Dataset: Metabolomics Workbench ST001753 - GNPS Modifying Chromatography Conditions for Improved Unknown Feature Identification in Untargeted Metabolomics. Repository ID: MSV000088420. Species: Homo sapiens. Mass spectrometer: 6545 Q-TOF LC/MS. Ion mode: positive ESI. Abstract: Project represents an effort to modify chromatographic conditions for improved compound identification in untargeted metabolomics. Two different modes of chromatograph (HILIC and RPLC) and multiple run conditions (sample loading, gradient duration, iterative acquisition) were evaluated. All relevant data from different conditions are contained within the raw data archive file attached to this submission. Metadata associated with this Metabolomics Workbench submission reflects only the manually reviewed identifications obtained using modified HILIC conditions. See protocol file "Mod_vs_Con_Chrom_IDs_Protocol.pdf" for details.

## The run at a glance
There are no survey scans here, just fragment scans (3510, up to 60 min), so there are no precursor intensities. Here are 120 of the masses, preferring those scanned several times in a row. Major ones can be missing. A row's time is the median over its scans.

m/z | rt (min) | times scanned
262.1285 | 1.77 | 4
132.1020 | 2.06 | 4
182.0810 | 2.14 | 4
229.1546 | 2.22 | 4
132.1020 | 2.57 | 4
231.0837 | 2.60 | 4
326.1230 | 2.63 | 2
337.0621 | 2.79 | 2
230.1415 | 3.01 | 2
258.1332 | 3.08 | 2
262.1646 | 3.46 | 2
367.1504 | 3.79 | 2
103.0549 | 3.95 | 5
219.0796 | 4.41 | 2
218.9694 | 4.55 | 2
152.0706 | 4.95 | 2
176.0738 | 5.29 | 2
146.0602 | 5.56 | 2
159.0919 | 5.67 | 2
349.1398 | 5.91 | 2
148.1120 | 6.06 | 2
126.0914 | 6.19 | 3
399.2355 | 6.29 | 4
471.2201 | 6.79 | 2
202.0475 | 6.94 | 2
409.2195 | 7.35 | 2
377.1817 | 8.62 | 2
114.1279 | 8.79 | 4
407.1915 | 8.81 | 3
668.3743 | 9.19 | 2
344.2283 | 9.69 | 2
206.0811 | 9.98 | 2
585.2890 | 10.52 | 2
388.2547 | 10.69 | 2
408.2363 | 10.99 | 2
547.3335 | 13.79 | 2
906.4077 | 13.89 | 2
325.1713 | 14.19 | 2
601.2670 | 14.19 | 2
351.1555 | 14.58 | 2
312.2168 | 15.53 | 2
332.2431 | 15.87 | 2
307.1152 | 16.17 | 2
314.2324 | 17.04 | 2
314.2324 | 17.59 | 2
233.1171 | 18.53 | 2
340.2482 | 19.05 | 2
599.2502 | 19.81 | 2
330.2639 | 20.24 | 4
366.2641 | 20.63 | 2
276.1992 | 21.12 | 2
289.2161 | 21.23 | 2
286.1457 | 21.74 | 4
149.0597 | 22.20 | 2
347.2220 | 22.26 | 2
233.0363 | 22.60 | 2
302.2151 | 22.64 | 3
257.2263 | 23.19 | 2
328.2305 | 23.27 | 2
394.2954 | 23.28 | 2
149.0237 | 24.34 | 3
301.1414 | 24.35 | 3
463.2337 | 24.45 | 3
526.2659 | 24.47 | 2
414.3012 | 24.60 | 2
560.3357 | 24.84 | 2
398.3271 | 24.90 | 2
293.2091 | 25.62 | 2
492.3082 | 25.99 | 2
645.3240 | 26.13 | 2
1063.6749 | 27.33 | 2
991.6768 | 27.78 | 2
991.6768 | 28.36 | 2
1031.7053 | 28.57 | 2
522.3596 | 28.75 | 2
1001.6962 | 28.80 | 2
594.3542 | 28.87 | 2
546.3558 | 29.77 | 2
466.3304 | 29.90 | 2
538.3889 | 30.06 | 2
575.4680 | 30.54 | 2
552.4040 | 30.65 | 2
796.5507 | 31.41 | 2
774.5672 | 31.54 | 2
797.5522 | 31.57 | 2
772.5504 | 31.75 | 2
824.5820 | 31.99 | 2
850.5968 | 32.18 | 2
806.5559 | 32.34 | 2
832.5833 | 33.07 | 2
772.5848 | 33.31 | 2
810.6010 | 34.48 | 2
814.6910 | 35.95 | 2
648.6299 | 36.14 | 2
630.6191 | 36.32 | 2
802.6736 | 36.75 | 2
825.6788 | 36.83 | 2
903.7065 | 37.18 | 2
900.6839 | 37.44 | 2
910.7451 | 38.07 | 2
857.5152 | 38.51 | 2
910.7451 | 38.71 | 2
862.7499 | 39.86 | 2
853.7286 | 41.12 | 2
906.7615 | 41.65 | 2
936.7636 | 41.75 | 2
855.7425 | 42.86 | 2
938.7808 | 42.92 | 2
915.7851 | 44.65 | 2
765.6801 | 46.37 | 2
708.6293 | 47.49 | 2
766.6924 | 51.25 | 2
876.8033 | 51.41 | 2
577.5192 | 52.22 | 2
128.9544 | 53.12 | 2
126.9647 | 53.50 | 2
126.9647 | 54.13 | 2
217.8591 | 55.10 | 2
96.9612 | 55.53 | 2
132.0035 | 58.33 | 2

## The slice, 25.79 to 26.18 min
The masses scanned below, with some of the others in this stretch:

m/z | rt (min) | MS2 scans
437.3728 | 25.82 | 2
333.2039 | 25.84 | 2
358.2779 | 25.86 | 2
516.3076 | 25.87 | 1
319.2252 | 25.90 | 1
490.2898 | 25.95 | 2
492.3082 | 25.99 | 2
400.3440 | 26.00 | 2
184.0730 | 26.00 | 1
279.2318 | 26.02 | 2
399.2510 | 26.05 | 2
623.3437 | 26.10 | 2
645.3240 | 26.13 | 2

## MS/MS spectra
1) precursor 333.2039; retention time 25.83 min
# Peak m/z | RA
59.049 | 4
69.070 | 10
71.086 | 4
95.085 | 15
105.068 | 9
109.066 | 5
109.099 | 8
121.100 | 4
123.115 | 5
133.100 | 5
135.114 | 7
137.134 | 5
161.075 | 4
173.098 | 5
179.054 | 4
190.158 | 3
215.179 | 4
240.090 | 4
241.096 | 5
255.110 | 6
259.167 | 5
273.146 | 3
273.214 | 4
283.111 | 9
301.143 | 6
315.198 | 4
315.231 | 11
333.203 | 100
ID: Ion formula probably C18H30NaO4+.

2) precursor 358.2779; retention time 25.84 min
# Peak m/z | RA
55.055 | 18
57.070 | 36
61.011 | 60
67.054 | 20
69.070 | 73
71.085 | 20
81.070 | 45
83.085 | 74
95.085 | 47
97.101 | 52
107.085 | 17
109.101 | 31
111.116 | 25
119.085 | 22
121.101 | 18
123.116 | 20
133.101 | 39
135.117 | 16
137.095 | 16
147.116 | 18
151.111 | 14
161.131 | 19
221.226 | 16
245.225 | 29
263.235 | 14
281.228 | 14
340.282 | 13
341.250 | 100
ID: Formula C20H39NO2S ([M+H]+), rings plus double bonds: 2. No structure assigned.
Peak formulas, by exact mass:
- 55.055 C4H7+
- 57.070 C4H9+
- 61.011 C2H5S+
- 67.054 C5H7+
- 69.070 C5H9+
- 71.085 C5H11+
- 81.070 C6H9+
- 83.085 C6H11+
- 95.085 C7H11+
- 97.101 C7H13+
- 107.085 C8H11+
- 109.101 C8H13+
- 111.116 C8H15+
- 119.085 C9H11+
- 121.101 C9H13+
- 123.116 C9H15+
- 133.101 C10H13+
- 135.117 C10H15+
- 137.095 C9H13O+
- 147.116 C11H15+
- 151.111 C10H15O+
- 161.131 C12H17+
- 221.226 C16H29+
- 245.225 C18H29+
- 263.235 C18H31O+
- 281.228 C18H33S+ (C2H7NO2 lost)
- 341.250 C20H37O2S+ (NH3 lost)

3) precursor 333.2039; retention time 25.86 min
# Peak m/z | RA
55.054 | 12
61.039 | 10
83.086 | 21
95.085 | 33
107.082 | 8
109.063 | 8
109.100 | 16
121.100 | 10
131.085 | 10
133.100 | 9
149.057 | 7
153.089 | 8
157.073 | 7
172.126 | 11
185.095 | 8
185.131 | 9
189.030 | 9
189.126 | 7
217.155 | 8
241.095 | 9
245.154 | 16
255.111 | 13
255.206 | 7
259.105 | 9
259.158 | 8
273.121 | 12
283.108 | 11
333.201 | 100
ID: Ion formula probably C18H30NaO4+.
Peak formulas, by exact mass:
- 55.054 C4H7+
- 83.086 C6H11+
- 95.085 C7H11+
- 109.063 C5H10NaO+
- 109.100 C8H13+
- 121.100 C9H13+
- 131.085 C10H11+
- 149.057 C7H10NaO2+
- 153.089 C7H14NaO2+
- 189.126 C13H17O+
- 217.155 C13H22NaO+
- 245.154 C16H21O2+
- 333.201 C18H30NaO4+ (precursor)

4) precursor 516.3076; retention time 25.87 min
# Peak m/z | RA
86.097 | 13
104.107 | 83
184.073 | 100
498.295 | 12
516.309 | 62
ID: Lipid: LPC 18:4 (C26H46NO7P, [M+H]+).
Peak formulas, by exact mass:
- 86.097 C5H12N+
- 104.107 C5H14NO+
- 184.073 C5H15NO4P+
- 498.295 C26H45NO6P+ (H2O lost)
- 516.309 C26H47NO7P+ (precursor)

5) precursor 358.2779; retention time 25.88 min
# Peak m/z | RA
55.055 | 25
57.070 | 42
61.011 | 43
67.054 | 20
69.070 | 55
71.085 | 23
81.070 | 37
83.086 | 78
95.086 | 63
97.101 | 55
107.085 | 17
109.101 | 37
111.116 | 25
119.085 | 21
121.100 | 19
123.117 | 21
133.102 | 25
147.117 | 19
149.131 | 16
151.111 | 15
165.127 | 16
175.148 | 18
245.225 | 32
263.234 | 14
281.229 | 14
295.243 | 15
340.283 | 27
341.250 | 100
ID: Formula only (level 4): C20H39NO2S, [M+H]+.
Peak formulas, by exact mass:
- 55.055 C4H7+
- 57.070 C4H9+
- 61.011 C2H5S+
- 67.054 C5H7+
- 69.070 C5H9+
- 71.085 C5H11+
- 81.070 C6H9+
- 83.086 C6H11+
- 95.086 C7H11+
- 97.101 C7H13+
- 107.085 C8H11+
- 109.101 C8H13+
- 111.116 C8H15+
- 119.085 C9H11+
- 121.100 C9H13+
- 123.117 C9H15+
- 133.102 C10H13+
- 147.117 C11H15+
- 151.111 C10H15O+
- 165.127 C11H17O+
- 175.148 C13H19+
- 245.225 C18H29+
- 281.229 C18H33S+ (C2H7NO2 lost)
- 341.250 C20H37O2S+ (NH3 lost)

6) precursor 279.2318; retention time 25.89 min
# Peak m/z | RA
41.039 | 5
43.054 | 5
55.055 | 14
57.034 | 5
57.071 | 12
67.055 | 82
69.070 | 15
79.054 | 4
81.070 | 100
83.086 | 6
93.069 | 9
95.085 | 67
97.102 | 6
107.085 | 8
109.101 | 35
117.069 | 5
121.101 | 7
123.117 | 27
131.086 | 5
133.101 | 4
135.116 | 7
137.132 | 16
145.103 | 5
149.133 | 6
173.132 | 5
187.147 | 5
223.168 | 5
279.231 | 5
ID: Composition C18H31O2+; not identified further. Likely class: Fatty Acyls.
Peak formulas, by exact mass:
- 41.039 C3H5+
- 43.054 C3H7+
- 55.055 C4H7+
- 57.034 C3H5O+
- 57.071 C4H9+
- 67.055 C5H7+
- 69.070 C5H9+
- 79.054 C6H7+
- 81.070 C6H9+
- 83.086 C6H11+
- 93.069 C7H9+
- 95.085 C7H11+
- 97.102 C7H13+
- 107.085 C8H11+
- 109.101 C8H13+
- 117.069 C9H9+
- 121.101 C9H13+
- 123.117 C9H15+
- 131.086 C10H11+
- 133.101 C10H13+
- 135.116 C10H15+
- 137.132 C10H17+
- 149.133 C11H17+
- 223.168 C14H23O2+ (C4H8 lost)
- 279.231 C18H31O2+ (precursor)

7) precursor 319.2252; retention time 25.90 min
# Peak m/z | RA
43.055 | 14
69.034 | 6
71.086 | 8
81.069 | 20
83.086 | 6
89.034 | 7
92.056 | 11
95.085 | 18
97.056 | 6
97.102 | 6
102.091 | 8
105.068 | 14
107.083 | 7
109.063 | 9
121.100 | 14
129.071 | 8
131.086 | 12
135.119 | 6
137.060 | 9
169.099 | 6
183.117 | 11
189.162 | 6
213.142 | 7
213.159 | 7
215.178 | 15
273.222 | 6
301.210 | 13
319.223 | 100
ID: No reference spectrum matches. No confident formula. Small ions: 131.086 C10H11+, 97.102 C7H13+, 95.085 C7H11+, 83.086 C6H11+, 81.069 C6H9+, 71.086 C5H11+, 69.034 C4H5O+, 43.055 C3H7+.

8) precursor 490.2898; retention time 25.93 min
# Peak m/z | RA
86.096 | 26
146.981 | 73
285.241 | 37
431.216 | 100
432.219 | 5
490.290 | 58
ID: A weak lead: LPC 14:0, C22H46NO7P, [M+Na]+.
Peak formulas, by exact mass:
- 86.096 C5H12N+
- 146.981 C2H5NaO4P+
- 285.241 C17H33O3+
- 431.216 C19H37NaO7P+ (C3H9N lost)
- 490.290 C22H46NNaO7P+ (precursor)

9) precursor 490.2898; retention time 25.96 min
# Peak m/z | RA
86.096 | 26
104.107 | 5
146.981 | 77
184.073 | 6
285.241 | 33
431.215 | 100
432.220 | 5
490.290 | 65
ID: A weak lead: LPC 14:0, C22H46NO7P, [M+Na]+.
Peak formulas, by exact mass:
- 86.096 C5H12N+
- 104.107 C5H14NO+
- 146.981 C2H5NaO4P+
- 285.241 C17H33O3+
- 431.215 C19H37NaO7P+ (C3H9N lost)
- 490.290 C22H46NNaO7P+ (precursor)

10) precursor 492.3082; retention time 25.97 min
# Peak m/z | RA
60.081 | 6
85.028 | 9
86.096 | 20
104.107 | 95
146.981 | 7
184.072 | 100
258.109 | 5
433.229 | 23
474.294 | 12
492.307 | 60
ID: A weak lead: LPC 16:2, C24H46NO7P, [M+H]+.
Peak formulas, by exact mass:
- 60.081 C3H10N+
- 85.028 C4H5O2+
- 86.096 C5H12N+
- 104.107 C5H14NO+
- 184.072 C5H15NO4P+
- 258.109 C8H21NO6P+
- 474.294 C24H45NO6P+ (H2O lost)
- 492.307 C24H47NO7P+ (precursor)

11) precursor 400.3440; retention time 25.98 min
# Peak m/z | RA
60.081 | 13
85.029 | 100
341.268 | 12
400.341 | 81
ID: Composition C23H46NO4+; not identified further.
Peak formulas, by exact mass:
- 60.081 C3H10N+
- 85.029 C4H5O2+
- 341.268 C20H37O4+ (C3H9N lost)
- 400.341 C23H46NO4+ (precursor)

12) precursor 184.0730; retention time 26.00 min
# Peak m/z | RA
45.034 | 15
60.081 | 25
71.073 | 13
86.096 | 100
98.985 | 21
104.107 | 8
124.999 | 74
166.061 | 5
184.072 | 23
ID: Composition C5H15NO4P+; not identified further.
Peak formulas, by exact mass:
- 45.034 C2H5O+
- 60.081 C3H10N+
- 86.096 C5H12N+ (H3PO4 lost)
- 98.985 H4O4P+ (C5H11N lost)
- 104.107 C5H14NO+ (HPO3 lost)
- 124.999 C2H6O4P+ (C3H9N lost)
- 184.072 C5H15NO4P+ (precursor)

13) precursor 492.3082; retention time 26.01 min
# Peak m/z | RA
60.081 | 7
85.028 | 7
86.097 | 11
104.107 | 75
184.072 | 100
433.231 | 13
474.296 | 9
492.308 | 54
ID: A weak lead: LPC 16:2, C24H46NO7P, [M+H]+.
Peak formulas, by exact mass:
- 60.081 C3H10N+
- 85.028 C4H5O2+
- 86.097 C5H12N+
- 104.107 C5H14NO+
- 184.072 C5H15NO4P+
- 433.231 C21H38O7P+ (C3H9N lost)
- 474.296 C24H45NO6P+ (H2O lost)
- 492.308 C24H47NO7P+ (precursor)

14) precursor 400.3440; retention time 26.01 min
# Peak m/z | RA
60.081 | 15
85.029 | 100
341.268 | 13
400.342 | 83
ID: Composition C23H46NO4+; not identified further.
Peak formulas, by exact mass:
- 60.081 C3H10N+
- 85.029 C4H5O2+
- 341.268 C20H37O4+ (C3H9N lost)
- 400.342 C23H46NO4+ (precursor)

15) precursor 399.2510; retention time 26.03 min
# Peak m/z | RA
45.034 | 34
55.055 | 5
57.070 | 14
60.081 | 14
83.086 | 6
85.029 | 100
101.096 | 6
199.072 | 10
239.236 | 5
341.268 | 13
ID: Likely Tri(butoxyethyl)phosphate, CCCCOCCOP(=O)(OCCOCCCC)OCCOCCCC (C18H39O7P, [M+H]+).
Possible structures for C18H39O7P [M+H]+ (probability):
- Tri(butoxyethyl)phosphate, CCCCOCCOP(=O)(OCCOCCCC)OCCOCCCC (89%)
- not listed (11%)
Peak formulas, by exact mass:
- 45.034 C2H5O+
- 55.055 C4H7+
- 57.070 C4H9+ (*CCCC)
- 83.086 C6H11+
- 85.029 C4H5O2+
- 101.096 C6H13O+ (*CCOCCCC)
- 199.072 C6H16O5P+
- 239.236 C16H31O+

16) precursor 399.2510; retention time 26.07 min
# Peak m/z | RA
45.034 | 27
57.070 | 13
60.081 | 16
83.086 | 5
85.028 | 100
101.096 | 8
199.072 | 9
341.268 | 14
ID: Likely Tri(butoxyethyl)phosphate, CCCCOCCOP(=O)(OCCOCCCC)OCCOCCCC (C18H39O7P, [M+H]+).
Possible structures for C18H39O7P [M+H]+ (probability):
- Tri(butoxyethyl)phosphate, CCCCOCCOP(=O)(OCCOCCCC)OCCOCCCC (89%)
- not listed (11%)
Peak formulas, by exact mass:
- 45.034 C2H5O+
- 57.070 C4H9+ (*CCCC)
- 83.086 C6H11+
- 85.028 C4H5O2+
- 101.096 C6H13O+ (*CCOCCCC)
- 199.072 C6H16O5P+

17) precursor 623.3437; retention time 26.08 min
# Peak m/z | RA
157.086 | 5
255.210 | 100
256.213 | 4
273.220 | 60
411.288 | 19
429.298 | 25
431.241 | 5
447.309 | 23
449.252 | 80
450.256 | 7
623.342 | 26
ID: Likely formula C33H50O11 ([M+H]+, ion C33H51O11+).
Possible structures for C33H50O11 [M+H]+ (probability):
- CC1C2C(CC3C4CCC5CC(OC6OC(C(=O)O)C(O)C(O)C6O)CCC5(C)C4CCC32C)OC12CCC(C(=O)O)CO2 (in silico) (12%)
- not listed (88%)
Peak formulas, by exact mass:
- 157.086 C8H13O3+
- 255.210 C19H27+
- 273.220 C19H29O+
- 411.288 C27H39O3+
- 429.298 C27H41O4+
- 431.241 C25H35O6+
- 447.309 C27H43O5+
- 449.252 C25H37O7+
- 623.342 C33H51O11+ (precursor)

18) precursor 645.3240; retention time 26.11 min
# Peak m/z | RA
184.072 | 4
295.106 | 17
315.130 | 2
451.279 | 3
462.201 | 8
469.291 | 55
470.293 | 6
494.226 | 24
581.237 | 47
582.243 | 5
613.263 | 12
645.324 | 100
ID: Elutes with scan 17, and together they fit one molecule, C33H50O11, as [M+H]+ there and [M+Na]+ here. That would make the ion C33H50NaO11+.

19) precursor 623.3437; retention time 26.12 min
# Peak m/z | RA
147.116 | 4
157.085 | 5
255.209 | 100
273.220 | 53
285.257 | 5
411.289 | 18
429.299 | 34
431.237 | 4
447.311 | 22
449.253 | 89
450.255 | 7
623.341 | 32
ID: Likely formula C33H50O11 ([M+H]+, ion C33H51O11+). Likely class: Steroids and steroid derivatives.
Possible structures for C33H50O11 [M+H]+ (probability):
- CC1C2C(CC3C4CCC5CC(OC6OC(C(=O)O)C(O)C(O)C6O)CCC5(C)C4CCC32C)OC12CCC(C(=O)O)CO2 (in silico) (12%)
- not listed (88%)
Peak formulas, by exact mass:
- 147.116 C11H15+
- 157.085 C8H13O3+
- 255.209 C19H27+
- 273.220 C19H29O+
- 285.257 C21H33+
- 411.289 C27H39O3+
- 429.299 C27H41O4+
- 447.311 C27H43O5+
- 449.253 C25H37O7+
- 623.341 C33H51O11+ (precursor)

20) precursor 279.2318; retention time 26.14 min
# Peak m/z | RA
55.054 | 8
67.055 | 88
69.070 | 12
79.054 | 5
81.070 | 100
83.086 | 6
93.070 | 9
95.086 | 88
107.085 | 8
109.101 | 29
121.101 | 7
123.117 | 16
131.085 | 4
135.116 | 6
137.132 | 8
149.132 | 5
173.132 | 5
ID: Composition C18H31O2+; not identified further. Likely class: Fatty Acyls.
Peak formulas, by exact mass:
- 55.054 C4H7+
- 67.055 C5H7+
- 69.070 C5H9+
- 79.054 C6H7+
- 81.070 C6H9+
- 83.086 C6H11+
- 93.070 C7H9+
- 95.086 C7H11+
- 107.085 C8H11+
- 109.101 C8H13+
- 121.101 C9H13+
- 123.117 C9H15+
- 131.085 C10H11+
- 135.116 C10H15+
- 137.132 C10H17+
- 149.132 C11H17+

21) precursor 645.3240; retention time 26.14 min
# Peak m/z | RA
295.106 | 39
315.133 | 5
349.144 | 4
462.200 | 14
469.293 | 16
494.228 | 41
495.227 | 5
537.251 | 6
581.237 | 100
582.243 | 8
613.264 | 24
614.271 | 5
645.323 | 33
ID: Elutes with scan 17, and the two masses fit one molecule, C33H50O11, as [M+H]+ there and [M+Na]+ here. That would make the ion C33H50NaO11+.

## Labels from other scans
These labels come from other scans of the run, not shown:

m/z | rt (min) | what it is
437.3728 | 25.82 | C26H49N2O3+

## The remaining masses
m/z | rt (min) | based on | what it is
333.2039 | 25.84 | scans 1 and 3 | tentatively C18H30NaO4+
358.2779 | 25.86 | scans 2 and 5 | probably C20H39NO2S [M+H]+
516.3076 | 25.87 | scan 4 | LPC 18:4, C26H46NO7P [M+H]+
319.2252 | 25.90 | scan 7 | unlabelled
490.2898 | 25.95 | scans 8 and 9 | tentatively LPC 14:0, C22H46NO7P [M+Na]+
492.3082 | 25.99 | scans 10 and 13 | tentatively LPC 16:2, C24H46NO7P [M+H]+
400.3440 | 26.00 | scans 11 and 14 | C23H46NO4+
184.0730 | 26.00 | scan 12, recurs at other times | C5H15NO4P+ (perhaps background, or a peak's tail)
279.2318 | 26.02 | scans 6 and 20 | C18H31O2+
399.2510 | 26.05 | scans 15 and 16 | likely Tri(butoxyethyl)phosphate, C18H39O7P [M+H]+, usually a lab contaminant
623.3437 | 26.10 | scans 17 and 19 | probably C33H50O11 [M+H]+
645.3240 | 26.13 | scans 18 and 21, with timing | probably [M+Na]+ of the molecule that gives 623.3437 (C33H50O11)

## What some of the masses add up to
- At 26.10 min, 2 masses probably come from one molecule, C33H50O11: 623.3437 [M+H]+ and 645.3240 [M+Na]+.